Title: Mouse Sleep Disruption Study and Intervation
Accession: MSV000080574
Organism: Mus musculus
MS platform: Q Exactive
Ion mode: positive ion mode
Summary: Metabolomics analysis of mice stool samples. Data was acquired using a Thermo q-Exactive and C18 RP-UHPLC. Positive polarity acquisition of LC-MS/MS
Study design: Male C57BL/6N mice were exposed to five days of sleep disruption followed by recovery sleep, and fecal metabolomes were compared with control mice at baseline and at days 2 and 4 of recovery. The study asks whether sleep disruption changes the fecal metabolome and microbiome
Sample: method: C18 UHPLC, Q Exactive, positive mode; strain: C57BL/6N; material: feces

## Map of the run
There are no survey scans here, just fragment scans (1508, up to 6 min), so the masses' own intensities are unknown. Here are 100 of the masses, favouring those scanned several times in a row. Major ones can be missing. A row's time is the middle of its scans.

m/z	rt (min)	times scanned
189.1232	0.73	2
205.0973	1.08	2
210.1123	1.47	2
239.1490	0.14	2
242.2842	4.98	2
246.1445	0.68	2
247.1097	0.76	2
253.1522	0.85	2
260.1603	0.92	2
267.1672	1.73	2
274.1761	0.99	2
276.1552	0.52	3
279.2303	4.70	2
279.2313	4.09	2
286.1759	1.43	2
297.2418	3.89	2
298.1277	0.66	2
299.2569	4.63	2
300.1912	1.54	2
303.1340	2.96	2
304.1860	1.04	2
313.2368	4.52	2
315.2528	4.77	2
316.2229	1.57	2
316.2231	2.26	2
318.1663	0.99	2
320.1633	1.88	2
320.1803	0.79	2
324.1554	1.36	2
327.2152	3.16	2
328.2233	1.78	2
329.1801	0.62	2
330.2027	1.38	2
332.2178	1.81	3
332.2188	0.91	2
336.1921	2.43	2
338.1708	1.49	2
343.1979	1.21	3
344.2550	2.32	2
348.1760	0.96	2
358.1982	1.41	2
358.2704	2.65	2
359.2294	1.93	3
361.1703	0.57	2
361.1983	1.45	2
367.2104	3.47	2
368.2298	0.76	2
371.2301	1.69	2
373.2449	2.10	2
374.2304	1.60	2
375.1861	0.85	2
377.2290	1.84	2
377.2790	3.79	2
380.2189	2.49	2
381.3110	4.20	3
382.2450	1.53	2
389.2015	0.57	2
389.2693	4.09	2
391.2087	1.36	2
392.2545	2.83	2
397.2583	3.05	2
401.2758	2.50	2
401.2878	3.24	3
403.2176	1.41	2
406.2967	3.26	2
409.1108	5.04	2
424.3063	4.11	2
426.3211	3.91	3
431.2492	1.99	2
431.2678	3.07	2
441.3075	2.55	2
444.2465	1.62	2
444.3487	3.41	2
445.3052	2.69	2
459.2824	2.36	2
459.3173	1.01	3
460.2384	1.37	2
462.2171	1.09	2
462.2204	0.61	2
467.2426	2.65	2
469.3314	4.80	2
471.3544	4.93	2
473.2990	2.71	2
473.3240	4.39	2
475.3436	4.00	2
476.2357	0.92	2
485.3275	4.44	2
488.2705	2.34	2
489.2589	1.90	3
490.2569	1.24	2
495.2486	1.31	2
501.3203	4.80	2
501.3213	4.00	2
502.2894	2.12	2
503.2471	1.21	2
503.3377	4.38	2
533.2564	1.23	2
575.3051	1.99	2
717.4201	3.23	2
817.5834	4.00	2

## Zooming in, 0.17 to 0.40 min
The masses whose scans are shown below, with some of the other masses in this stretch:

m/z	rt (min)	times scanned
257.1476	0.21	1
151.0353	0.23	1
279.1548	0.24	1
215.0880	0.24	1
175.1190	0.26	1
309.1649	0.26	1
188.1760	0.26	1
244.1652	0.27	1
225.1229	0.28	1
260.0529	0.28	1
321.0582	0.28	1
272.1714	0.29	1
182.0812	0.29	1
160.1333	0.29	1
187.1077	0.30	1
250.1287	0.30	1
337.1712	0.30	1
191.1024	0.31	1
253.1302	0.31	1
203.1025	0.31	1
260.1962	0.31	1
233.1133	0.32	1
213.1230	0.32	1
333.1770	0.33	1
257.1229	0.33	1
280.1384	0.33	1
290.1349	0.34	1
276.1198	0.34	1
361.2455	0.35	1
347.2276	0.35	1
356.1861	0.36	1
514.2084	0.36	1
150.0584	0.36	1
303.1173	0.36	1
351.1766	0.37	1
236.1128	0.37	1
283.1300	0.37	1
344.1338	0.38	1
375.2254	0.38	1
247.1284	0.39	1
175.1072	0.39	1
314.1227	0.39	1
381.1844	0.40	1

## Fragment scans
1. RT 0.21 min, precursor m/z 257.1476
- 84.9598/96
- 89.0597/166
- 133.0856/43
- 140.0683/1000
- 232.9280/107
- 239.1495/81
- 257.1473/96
The ion is C10H22N2NaO4+.
Peak assignments: 89.0597 C4H9O2+; 133.0856 C6H13O3+; 140.0683 C5H11NNaO2+; 257.1473 C10H22N2NaO4+ (precursor)

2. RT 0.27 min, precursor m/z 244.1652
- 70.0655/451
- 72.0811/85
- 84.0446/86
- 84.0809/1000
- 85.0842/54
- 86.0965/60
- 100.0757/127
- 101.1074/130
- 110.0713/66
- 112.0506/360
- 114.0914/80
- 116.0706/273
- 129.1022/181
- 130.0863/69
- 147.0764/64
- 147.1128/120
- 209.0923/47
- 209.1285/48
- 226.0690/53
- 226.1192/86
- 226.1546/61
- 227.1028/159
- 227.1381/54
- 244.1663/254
[M+H]+ of C11H21N3O3. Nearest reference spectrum Lysylproline, NCCCCC(N)C(=O)N1CCCC1C(=O)O; the fit is partial, so an isomer is as likely.
Peak assignments: 70.0655 C4H8N+; 72.0811 C4H10N+; 84.0446 C4H6NO+; 84.0809 C5H10N+; 86.0965 C5H12N+; 100.0757 C5H10NO+; 101.1074 C5H13N2+; 112.0506 C4H6N3O+; 116.0706 C5H10NO2+; 129.1022 C6H13N2O+; 130.0863 C6H12NO2+; 147.1128 C6H15N2O2+; 209.1285 C11H17N2O2+; 226.1546 C11H20N3O2+; 227.1381 C11H19N2O3+; 244.1663 C11H22N3O3+ (precursor)

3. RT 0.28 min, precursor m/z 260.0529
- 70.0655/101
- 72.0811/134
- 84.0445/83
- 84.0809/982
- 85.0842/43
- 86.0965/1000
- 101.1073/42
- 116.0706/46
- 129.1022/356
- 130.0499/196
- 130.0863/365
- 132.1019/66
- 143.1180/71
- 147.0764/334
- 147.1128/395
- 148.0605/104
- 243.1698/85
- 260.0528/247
Tentative composition C6H15NO8P+. The call may need more than this one scan.
Candidates for C6H14NO8P [M+H]+, with the chance of each: glycero-3-phosphoserine, NC(COP(=O)(O)OCC(O)CO)C(=O)O (33%); not listed (67%)
Peak assignments: 70.0655 C4H8N+; 72.0811 C4H10N+; 84.0445 C4H6NO+; 84.0809 C5H10N+; 86.0965 C5H12N+; 116.0706 C5H10NO2+; 130.0499 C5H8NO3+; 130.0863 C6H12NO2+; 148.0605 C5H10NO4+; 260.0528 C6H15NO8P+ (precursor)

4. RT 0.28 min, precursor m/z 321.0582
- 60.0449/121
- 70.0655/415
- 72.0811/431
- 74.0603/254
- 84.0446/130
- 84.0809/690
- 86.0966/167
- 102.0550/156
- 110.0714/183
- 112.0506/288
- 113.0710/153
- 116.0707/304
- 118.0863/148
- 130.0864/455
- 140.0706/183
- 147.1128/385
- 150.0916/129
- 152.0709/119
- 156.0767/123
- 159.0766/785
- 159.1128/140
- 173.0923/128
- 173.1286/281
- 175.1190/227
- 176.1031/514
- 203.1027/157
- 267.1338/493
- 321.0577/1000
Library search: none. No confident formula. Low-mass fragments fit 118.0863 C5H12NO2+, 116.0707 C5H10NO2+, 113.0710 C5H9N2O+, 102.0550 C4H8NO2+, 86.0966 C5H12N+, 84.0809 C5H10N+, 84.0446 C4H6NO+, 74.0603 C3H8NO+, 72.0811 C4H10N+, 70.0655 C4H8N+, 60.0449 C2H6NO+. Commonly read as 86.0966 (leucine or isoleucine immonium), 84.0809 (lysine or pipecolate immonium), 84.0446 (glutamate or glutamine fragment), though other structures fit.

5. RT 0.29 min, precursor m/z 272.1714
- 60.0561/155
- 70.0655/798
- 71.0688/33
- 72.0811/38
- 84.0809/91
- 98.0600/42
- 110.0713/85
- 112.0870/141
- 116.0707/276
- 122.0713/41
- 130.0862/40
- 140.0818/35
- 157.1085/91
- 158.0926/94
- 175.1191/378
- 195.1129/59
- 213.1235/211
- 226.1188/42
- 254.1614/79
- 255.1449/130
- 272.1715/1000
C11H21N5O3, seen as [M+H]+. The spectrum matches Prolylarginine, N=C(N)NCCCC(NC(=O)C1CCCN1)C(=O)O (MSI level 2).
Peak assignments: 70.0655 C4H8N+ pyrrolinium (proline/pyrrolidine immonium); 72.0811 C4H10N+; 84.0809 C5H10N+; 98.0600 C5H8NO+; 110.0713 C5H8N3+; 112.0870 C5H10N3+; 116.0707 C5H10NO2+; 130.0862 C6H12NO2+; 140.0818 C6H10N3O+; 157.1085 C6H13N4O+; 158.0926 C6H12N3O2+; 175.1191 C6H15N4O2+; 195.1129 C10H15N2O2+; 213.1235 C10H17N2O3+; 226.1188 C10H16N3O3+; 254.1614 C11H20N5O2+; 255.1449 C11H19N4O3+; 272.1715 C11H22N5O3+ (precursor)

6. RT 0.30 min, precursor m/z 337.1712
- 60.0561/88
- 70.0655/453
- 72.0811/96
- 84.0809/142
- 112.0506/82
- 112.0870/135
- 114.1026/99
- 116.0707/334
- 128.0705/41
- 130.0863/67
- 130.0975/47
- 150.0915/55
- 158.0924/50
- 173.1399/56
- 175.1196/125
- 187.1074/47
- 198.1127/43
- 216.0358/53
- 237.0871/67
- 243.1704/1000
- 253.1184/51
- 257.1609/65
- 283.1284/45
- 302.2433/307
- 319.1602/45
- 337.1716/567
Ion C12H25N4O7+, likely [M+H]+ of C12H24N4O7; structure open.

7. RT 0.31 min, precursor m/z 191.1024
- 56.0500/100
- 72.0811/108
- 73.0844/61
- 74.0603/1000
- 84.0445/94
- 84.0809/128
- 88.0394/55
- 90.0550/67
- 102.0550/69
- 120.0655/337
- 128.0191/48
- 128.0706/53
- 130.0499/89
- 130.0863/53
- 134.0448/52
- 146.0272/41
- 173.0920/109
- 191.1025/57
Ion C7H15N2O4+, likely [M+H]+ of C7H14N2O4; structure open.
Candidates for C7H14N2O4 [M+H]+, with the chance of each: alanyl-threonine, CC(N)C(=O)NC(C(=O)O)C(C)O (41%); not listed (59%)
Peak assignments: 56.0500 C3H6N+; 72.0811 C4H10N+; 74.0603 C3H8NO+; 84.0445 C4H6NO+; 84.0809 C5H10N+; 88.0394 C3H6NO2+; 90.0550 C3H8NO2+; 102.0550 C4H8NO2+; 128.0706 C6H10NO2+; 130.0499 C5H8NO3+; 130.0863 C6H12NO2+; 134.0448 C4H8NO4+; 173.0920 C7H13N2O3+; 191.1025 C7H15N2O4+ (precursor)

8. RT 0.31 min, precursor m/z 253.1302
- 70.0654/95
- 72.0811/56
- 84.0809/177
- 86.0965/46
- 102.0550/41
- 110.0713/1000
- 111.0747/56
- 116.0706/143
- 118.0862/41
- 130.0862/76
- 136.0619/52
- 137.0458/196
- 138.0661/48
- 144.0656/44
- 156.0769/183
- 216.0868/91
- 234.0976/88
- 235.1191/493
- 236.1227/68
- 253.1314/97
[M+H]+ of C11H16N4O3; a weak lead is Histidylproline, NC(Cc1c[nH]cn1)C(=O)N1CCCC1C(=O)O or something close to it.
Peak assignments: 70.0654 C4H8N+; 72.0811 C4H10N+; 84.0809 C5H10N+; 86.0965 C5H12N+; 102.0550 C4H8NO2+; 110.0713 C5H8N3+; 116.0706 C5H10NO2+; 118.0862 C5H12NO2+; 130.0862 C6H12NO2+; 137.0458 C5H5N4O+; 138.0661 C6H8N3O+; 144.0656 C6H10NO3+; 156.0769 C6H10N3O2+; 235.1191 C11H15N4O2+; 253.1314 C11H17N4O3+ (precursor)

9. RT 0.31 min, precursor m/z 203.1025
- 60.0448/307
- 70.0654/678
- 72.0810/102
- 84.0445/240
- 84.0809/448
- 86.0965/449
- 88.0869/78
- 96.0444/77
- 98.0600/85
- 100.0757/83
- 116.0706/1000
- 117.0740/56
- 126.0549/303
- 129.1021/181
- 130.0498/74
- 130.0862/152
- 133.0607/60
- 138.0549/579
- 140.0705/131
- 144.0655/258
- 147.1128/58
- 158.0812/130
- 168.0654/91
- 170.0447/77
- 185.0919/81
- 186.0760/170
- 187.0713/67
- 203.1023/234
[M+H]+ of C8H14N2O4; a weak lead is Ser-Pro, NC(CO)C(=O)N1CCCC1C(=O)O or something close to it.
Peak assignments: 60.0448 C2H6NO+; 70.0654 C4H8N+; 72.0810 C4H10N+; 84.0445 C4H6NO+; 84.0809 C5H10N+; 86.0965 C5H12N+; 96.0444 C5H6NO+; 98.0600 C5H8NO+; 100.0757 C5H10NO+; 116.0706 C5H10NO2+; 126.0549 C6H8NO2+; 129.1021 C6H13N2O+; 130.0498 C5H8NO3+; 130.0862 C6H12NO2+; 133.0607 C4H9N2O3+; 138.0549 C7H8NO2+; 140.0705 C7H10NO2+; 144.0655 C6H10NO3+; 147.1128 C6H15N2O2+; 158.0812 C7H12NO3+; 168.0654 C8H10NO3+; 185.0919 C8H13N2O3+; 186.0760 C8H12NO4+; 187.0713 C7H11N2O4+; 203.1023 C8H15N2O4+ (precursor)

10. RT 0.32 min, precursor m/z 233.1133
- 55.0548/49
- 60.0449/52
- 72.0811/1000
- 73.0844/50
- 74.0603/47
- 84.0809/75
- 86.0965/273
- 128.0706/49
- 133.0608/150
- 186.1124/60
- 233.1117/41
Ion C9H17N2O5+, likely [M+H]+ of C9H16N2O5; structure open.
Peak assignments: 55.0548 C4H7+; 60.0449 C2H6NO+; 72.0811 C4H10N+; 74.0603 C3H8NO+; 84.0809 C5H10N+; 86.0965 C5H12N+; 128.0706 C6H10NO2+; 133.0608 C4H9N2O3+; 233.1117 C9H17N2O5+ (precursor)

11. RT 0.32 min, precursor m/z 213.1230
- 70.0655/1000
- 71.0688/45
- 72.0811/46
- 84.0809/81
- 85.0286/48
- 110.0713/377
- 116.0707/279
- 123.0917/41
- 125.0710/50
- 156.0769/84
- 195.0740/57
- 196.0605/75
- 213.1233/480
Ion C10H17N2O3+, likely [M+H]+ of C10H16N2O3; structure open. Class: Carboxylic acids and derivatives.
Candidates for C10H16N2O3 [M+H]+, with the chance of each: Pro-Pro, O=C(O)C1CCCN1C(=O)C1CCCN1 (41%); not listed (59%)
Peak assignments: 70.0655 C4H8N+; 72.0811 C4H10N+; 84.0809 C5H10N+; 85.0286 C4H5O2+; 116.0707 C5H10NO2+; 123.0917 C7H11N2+; 125.0710 C6H9N2O+; 213.1233 C10H17N2O3+ (precursor)

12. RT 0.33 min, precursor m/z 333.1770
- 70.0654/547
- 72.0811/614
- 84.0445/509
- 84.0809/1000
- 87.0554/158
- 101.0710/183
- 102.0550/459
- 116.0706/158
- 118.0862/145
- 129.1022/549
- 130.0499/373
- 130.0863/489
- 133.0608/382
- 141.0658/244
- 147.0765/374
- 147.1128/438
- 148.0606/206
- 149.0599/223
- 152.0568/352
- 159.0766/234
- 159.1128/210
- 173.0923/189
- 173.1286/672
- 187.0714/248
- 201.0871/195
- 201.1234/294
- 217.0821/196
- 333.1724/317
Tentative composition C13H25N4O6+.
Peak assignments: 70.0654 C4H8N+; 72.0811 C4H10N+; 84.0445 C4H6NO+; 84.0809 C5H10N+; 87.0554 C3H7N2O+; 101.0710 C4H9N2O+; 102.0550 C4H8NO2+; 116.0706 C5H10NO2+; 118.0862 C5H12NO2+; 129.1022 C6H13N2O+; 130.0499 C5H8NO3+; 130.0863 C6H12NO2+; 133.0608 C4H9N2O3+; 141.0658 C6H9N2O2+; 147.0765 C5H11N2O3+; 147.1128 C6H15N2O2+; 148.0606 C5H10NO4+; 149.0599 C9H9O2+; 159.0766 C6H11N2O3+; 159.1128 C7H15N2O2+; 173.0923 C7H13N2O3+; 173.1286 C8H17N2O2+; 187.0714 C7H11N2O4+; 201.0871 C8H13N2O4+; 201.1234 C9H17N2O3+; 217.0821 C8H13N2O5+

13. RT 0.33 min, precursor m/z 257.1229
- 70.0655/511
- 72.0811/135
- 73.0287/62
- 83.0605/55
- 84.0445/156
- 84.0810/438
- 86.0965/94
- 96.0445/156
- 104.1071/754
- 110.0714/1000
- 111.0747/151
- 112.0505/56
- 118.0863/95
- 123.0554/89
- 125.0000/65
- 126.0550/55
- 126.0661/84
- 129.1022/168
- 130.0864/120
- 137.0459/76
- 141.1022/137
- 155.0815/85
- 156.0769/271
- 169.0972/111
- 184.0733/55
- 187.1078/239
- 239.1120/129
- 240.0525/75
Ion C10H17N4O4+, likely [M+H]+ of C10H16N4O4; structure open.
Candidates for C10H16N4O4 [M+H]+, with the chance of each: Histidylthreonine, CC(O)C(NC(=O)C(N)Cc1c[nH]cn1)C(=O)O (44%); not listed (56%)
Peak assignments: 70.0655 C4H8N+; 72.0811 C4H10N+; 73.0287 C3H5O2+; 83.0605 C4H7N2+; 84.0445 C4H6NO+; 84.0810 C5H10N+; 86.0965 C5H12N+; 96.0445 C5H6NO+; 104.1071 C5H14NO+; 110.0714 C5H8N3+; 112.0505 C4H6N3O+; 118.0863 C5H12NO2+; 123.0554 C6H7N2O+; 126.0550 C6H8NO2+; 126.0661 C5H8N3O+; 129.1022 C6H13N2O+; 130.0864 C6H12NO2+; 137.0459 C5H5N4O+; 141.1022 C7H13N2O+; 155.0815 C7H11N2O2+; 156.0769 C6H10N3O2+; 169.0972 C8H13N2O2+; 187.1078 C8H15N2O3+

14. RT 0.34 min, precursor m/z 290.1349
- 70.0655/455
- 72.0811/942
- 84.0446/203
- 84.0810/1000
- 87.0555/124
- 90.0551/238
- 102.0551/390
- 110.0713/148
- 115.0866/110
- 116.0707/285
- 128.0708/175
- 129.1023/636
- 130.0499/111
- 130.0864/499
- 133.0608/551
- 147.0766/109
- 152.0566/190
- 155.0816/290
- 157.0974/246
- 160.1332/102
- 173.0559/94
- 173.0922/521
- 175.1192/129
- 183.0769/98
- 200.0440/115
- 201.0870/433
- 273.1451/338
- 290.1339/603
Ion C11H20N3O6+, likely [M+H]+ of C11H19N3O6; structure open. This scan alone may not settle the call.
Peak assignments: 70.0655 C4H8N+; 72.0811 C4H10N+; 84.0446 C4H6NO+; 84.0810 C5H10N+; 87.0555 C3H7N2O+; 90.0551 C3H8NO2+; 102.0551 C4H8NO2+; 110.0713 C5H8N3+; 115.0866 C5H11N2O+; 116.0707 C5H10NO2+; 128.0708 C6H10NO2+; 129.1023 C6H13N2O+; 130.0499 C5H8NO3+; 130.0864 C6H12NO2+; 133.0608 C4H9N2O3+; 147.0766 C5H11N2O3+; 155.0816 C7H11N2O2+; 157.0974 C7H13N2O2+; 160.1332 C8H18NO2+; 173.0559 C6H9N2O4+; 173.0922 C7H13N2O3+; 183.0769 C8H11N2O3+; 200.0440 C7H8N2O5+•; 201.0870 C8H13N2O4+; 290.1339 C11H20N3O6+ (precursor)

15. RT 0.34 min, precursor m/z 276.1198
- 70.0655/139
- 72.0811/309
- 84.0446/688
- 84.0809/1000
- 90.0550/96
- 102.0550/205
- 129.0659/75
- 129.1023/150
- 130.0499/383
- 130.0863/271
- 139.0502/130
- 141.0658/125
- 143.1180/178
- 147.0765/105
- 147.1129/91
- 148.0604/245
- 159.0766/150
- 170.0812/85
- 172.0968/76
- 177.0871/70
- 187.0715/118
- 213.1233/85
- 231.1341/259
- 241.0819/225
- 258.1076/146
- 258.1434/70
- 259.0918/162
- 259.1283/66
Ion C10H18N3O6+, likely [M+H]+ of C10H17N3O6; structure open.
Candidates for C10H17N3O6 [M+H]+, with the chance of each: Gln-Glu, NC(=O)CCC(N)C(=O)NC(CCC(=O)O)C(=O)O (10%); not listed (90%)
Peak assignments: 70.0655 C4H8N+; 72.0811 C4H10N+; 84.0446 C4H6NO+; 84.0809 C5H10N+; 90.0550 C3H8NO2+; 102.0550 C4H8NO2+; 129.0659 C5H9N2O2+; 129.1023 C6H13N2O+; 130.0499 C5H8NO3+; 130.0863 C6H12NO2+; 139.0502 C6H7N2O2+; 141.0658 C6H9N2O2+; 143.1180 C7H15N2O+; 147.0765 C5H11N2O3+; 147.1129 C6H15N2O2+; 148.0604 C5H10NO4+; 159.0766 C6H11N2O3+; 170.0812 C8H12NO3+; 172.0968 C8H14NO3+; 177.0871 C6H13N2O4+; 187.0715 C7H11N2O4+; 241.0819 C10H13N2O5+; 258.1076 C10H16N3O5+; 259.0918 C10H15N2O6+

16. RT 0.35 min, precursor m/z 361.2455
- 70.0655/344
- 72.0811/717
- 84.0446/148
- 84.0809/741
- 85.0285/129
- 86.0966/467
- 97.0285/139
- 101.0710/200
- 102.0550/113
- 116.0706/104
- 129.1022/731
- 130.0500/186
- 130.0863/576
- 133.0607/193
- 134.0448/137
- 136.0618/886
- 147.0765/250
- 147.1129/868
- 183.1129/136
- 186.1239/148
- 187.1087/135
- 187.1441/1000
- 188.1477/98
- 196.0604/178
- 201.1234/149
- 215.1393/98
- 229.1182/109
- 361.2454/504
Ion C16H33N4O5+, likely [M+H]+ of C16H32N4O5; structure open.
Candidates for C16H32N4O5 [M+H]+, with the chance of each: threonylisoleucyllysine, CCC(C)C(NC(=O)C(N)C(C)O)C(=O)NC(CCCCN)C(=O)O (18%); threonylleucyllysine, CC(C)CC(NC(=O)C(N)C(C)O)C(=O)NC(CCCCN)C(=O)O (5%); not listed (77%)
Peak assignments: 70.0655 C4H8N+; 72.0811 C4H10N+; 84.0446 C4H6NO+; 84.0809 C5H10N+; 85.0285 C4H5O2+; 86.0966 C5H12N+; 97.0285 C5H5O2+; 101.0710 C4H9N2O+; 102.0550 C4H8NO2+; 116.0706 C5H10NO2+; 129.1022 C6H13N2O+; 130.0500 C5H8NO3+; 130.0863 C6H12NO2+; 133.0607 C4H9N2O3+; 134.0448 C4H8NO4+; 147.0765 C5H11N2O3+; 147.1129 C6H15N2O2+; 183.1129 C9H15N2O2+; 186.1239 C8H16N3O2+; 187.1087 C8H15N2O3+; 187.1441 C9H19N2O2+; 196.0604 C9H10NO4+; 201.1234 C9H17N2O3+; 215.1393 C10H19N2O3+; 229.1182 C10H17N2O4+; 361.2454 C16H33N4O5+ (precursor)

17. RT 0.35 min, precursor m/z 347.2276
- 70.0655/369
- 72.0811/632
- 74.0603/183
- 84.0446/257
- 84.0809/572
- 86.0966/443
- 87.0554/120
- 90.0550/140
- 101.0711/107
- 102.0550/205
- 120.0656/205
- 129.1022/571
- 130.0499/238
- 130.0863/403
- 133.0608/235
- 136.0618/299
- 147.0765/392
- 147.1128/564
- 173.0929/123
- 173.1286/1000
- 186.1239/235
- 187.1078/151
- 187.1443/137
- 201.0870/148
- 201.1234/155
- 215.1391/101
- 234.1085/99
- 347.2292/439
Ion C15H31N4O5+, likely [M+H]+ of C15H30N4O5; structure open.
Candidates for C15H30N4O5 [M+H]+, with the chance of each: isoleucylseryllysine, CCC(C)C(N)C(=O)NC(CO)C(=O)NC(CCCCN)C(=O)O (13%); Leu-Ser-Lys, CC(C)CC(N)C(=O)NC(CO)C(=O)NC(CCCCN)C(=O)O (9%); serylisoleucyllysine, CCC(C)C(NC(=O)C(N)CO)C(=O)NC(CCCCN)C(=O)O (6%); serylleucyllysine, CC(C)CC(NC(=O)C(N)CO)C(=O)NC(CCCCN)C(=O)O (5%); not listed (67%)
Peak assignments: 70.0655 C4H8N+; 72.0811 C4H10N+; 74.0603 C3H8NO+; 84.0446 C4H6NO+; 84.0809 C5H10N+; 86.0966 C5H12N+; 87.0554 C3H7N2O+; 90.0550 C3H8NO2+; 101.0711 C4H9N2O+; 102.0550 C4H8NO2+; 129.1022 C6H13N2O+; 130.0499 C5H8NO3+; 130.0863 C6H12NO2+; 133.0608 C4H9N2O3+; 147.0765 C5H11N2O3+; 147.1128 C6H15N2O2+; 173.0929 C7H13N2O3+; 173.1286 C8H17N2O2+; 186.1239 C8H16N3O2+; 187.1078 C8H15N2O3+; 187.1443 C9H19N2O2+; 201.0870 C8H13N2O4+; 201.1234 C9H17N2O3+; 215.1391 C10H19N2O3+; 234.1085 C8H16N3O5+; 347.2292 C15H31N4O5+ (precursor)

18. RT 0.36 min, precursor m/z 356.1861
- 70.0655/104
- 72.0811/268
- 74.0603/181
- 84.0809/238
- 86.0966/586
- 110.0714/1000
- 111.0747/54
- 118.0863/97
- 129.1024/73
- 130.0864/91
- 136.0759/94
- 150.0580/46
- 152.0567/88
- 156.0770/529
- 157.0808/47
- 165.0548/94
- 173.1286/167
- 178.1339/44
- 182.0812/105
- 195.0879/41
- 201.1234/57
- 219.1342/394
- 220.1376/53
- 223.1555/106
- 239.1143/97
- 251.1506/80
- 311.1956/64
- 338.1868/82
Tentative composition C21H26NO4+.

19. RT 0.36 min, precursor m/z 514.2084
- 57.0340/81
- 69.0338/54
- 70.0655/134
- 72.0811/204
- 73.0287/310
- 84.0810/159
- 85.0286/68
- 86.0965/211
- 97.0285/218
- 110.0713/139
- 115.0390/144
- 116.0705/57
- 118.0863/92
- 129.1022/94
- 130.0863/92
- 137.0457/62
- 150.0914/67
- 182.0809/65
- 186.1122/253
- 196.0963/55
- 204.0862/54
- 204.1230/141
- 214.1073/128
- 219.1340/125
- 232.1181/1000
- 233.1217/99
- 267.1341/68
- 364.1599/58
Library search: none. No confident formula. Low-mass fragments fit 118.0863 C5H12NO2+, 116.0705 C5H10NO2+, 115.0390 C5H7O3+, 86.0965 C5H12N+, 85.0286 C4H5O2+, 84.0810 C5H10N+, 73.0287 C3H5O2+, 72.0811 C4H10N+, 70.0655 C4H8N+, 69.0338 C4H5O+, 57.0340 C3H5O+. Commonly read as 86.0965 (leucine or isoleucine immonium), 84.0810 (lysine or pipecolate immonium), though other structures fit.

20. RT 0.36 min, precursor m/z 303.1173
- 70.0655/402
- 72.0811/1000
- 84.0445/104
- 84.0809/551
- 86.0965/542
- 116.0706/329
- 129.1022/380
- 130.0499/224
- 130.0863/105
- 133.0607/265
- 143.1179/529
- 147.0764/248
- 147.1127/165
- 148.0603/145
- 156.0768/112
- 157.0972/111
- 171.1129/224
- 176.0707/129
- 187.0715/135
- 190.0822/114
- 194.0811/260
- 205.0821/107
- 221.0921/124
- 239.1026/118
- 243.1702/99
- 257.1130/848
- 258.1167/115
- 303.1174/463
Ion C12H19N2O7+, likely [M+H]+ of C12H18N2O7; structure open.
Peak assignments: 70.0655 C4H8N+; 72.0811 C4H10N+; 84.0445 C4H6NO+; 84.0809 C5H10N+; 86.0965 C5H12N+; 116.0706 C5H10NO2+; 129.1022 C6H13N2O+; 130.0499 C5H8NO3+; 130.0863 C6H12NO2+; 133.0607 C4H9N2O3+; 143.1179 C7H15N2O+; 147.0764 C5H11N2O3+; 147.1127 C6H15N2O2+; 148.0603 C5H10NO4+; 157.0972 C7H13N2O2+; 171.1129 C8H15N2O2+; 176.0707 C10H10NO2+; 187.0715 C7H11N2O4+; 194.0811 C10H12NO3+; 205.0821 C7H13N2O5+; 221.0921 C11H13N2O3+; 239.1026 C11H15N2O4+; 257.1130 C11H17N2O5+; 303.1174 C12H19N2O7+ (precursor)

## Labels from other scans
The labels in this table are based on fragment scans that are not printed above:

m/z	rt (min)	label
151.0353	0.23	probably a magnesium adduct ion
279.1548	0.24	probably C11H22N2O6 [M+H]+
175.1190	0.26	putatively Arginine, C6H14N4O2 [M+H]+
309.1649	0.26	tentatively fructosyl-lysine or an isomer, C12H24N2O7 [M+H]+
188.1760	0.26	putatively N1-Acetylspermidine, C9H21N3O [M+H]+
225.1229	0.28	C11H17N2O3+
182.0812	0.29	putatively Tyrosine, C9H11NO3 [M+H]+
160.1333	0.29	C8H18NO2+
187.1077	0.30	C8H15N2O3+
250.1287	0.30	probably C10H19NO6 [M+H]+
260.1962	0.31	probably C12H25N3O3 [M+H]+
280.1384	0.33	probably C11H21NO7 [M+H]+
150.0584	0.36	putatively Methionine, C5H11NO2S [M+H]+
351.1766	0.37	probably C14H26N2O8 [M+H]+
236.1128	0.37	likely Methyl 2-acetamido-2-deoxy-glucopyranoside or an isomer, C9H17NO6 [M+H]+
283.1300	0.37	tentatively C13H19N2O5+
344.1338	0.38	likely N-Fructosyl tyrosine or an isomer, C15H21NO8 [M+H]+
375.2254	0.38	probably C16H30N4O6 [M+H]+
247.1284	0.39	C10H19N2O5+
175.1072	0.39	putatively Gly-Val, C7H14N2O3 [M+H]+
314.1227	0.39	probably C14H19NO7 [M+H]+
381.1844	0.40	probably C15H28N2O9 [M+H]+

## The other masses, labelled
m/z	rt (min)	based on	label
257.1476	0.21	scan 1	C10H22N2NaO4+
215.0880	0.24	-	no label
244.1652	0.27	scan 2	tentatively Lysylproline or an isomer, C11H21N3O3 [M+H]+
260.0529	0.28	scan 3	tentatively C6H15NO8P+
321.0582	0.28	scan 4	no label
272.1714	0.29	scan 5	putatively Prolylarginine, C11H21N5O3 [M+H]+
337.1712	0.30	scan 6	probably C12H24N4O7 [M+H]+
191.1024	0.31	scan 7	probably C7H14N2O4 [M+H]+
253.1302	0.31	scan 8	tentatively Histidylproline or an isomer, C11H16N4O3 [M+H]+
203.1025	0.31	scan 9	tentatively Ser-Pro or an isomer, C8H14N2O4 [M+H]+
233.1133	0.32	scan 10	probably C9H16N2O5 [M+H]+
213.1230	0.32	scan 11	probably C10H16N2O3 [M+H]+
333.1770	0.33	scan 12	tentatively C13H25N4O6+
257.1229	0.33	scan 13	probably C10H16N4O4 [M+H]+
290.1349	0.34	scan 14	probably C11H19N3O6 [M+H]+
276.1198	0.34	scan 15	probably C10H17N3O6 [M+H]+
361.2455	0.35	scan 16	probably C16H32N4O5 [M+H]+
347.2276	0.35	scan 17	probably C15H30N4O5 [M+H]+
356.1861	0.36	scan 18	tentatively C21H26NO4+
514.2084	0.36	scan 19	no label
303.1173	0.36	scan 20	probably C12H18N2O7 [M+H]+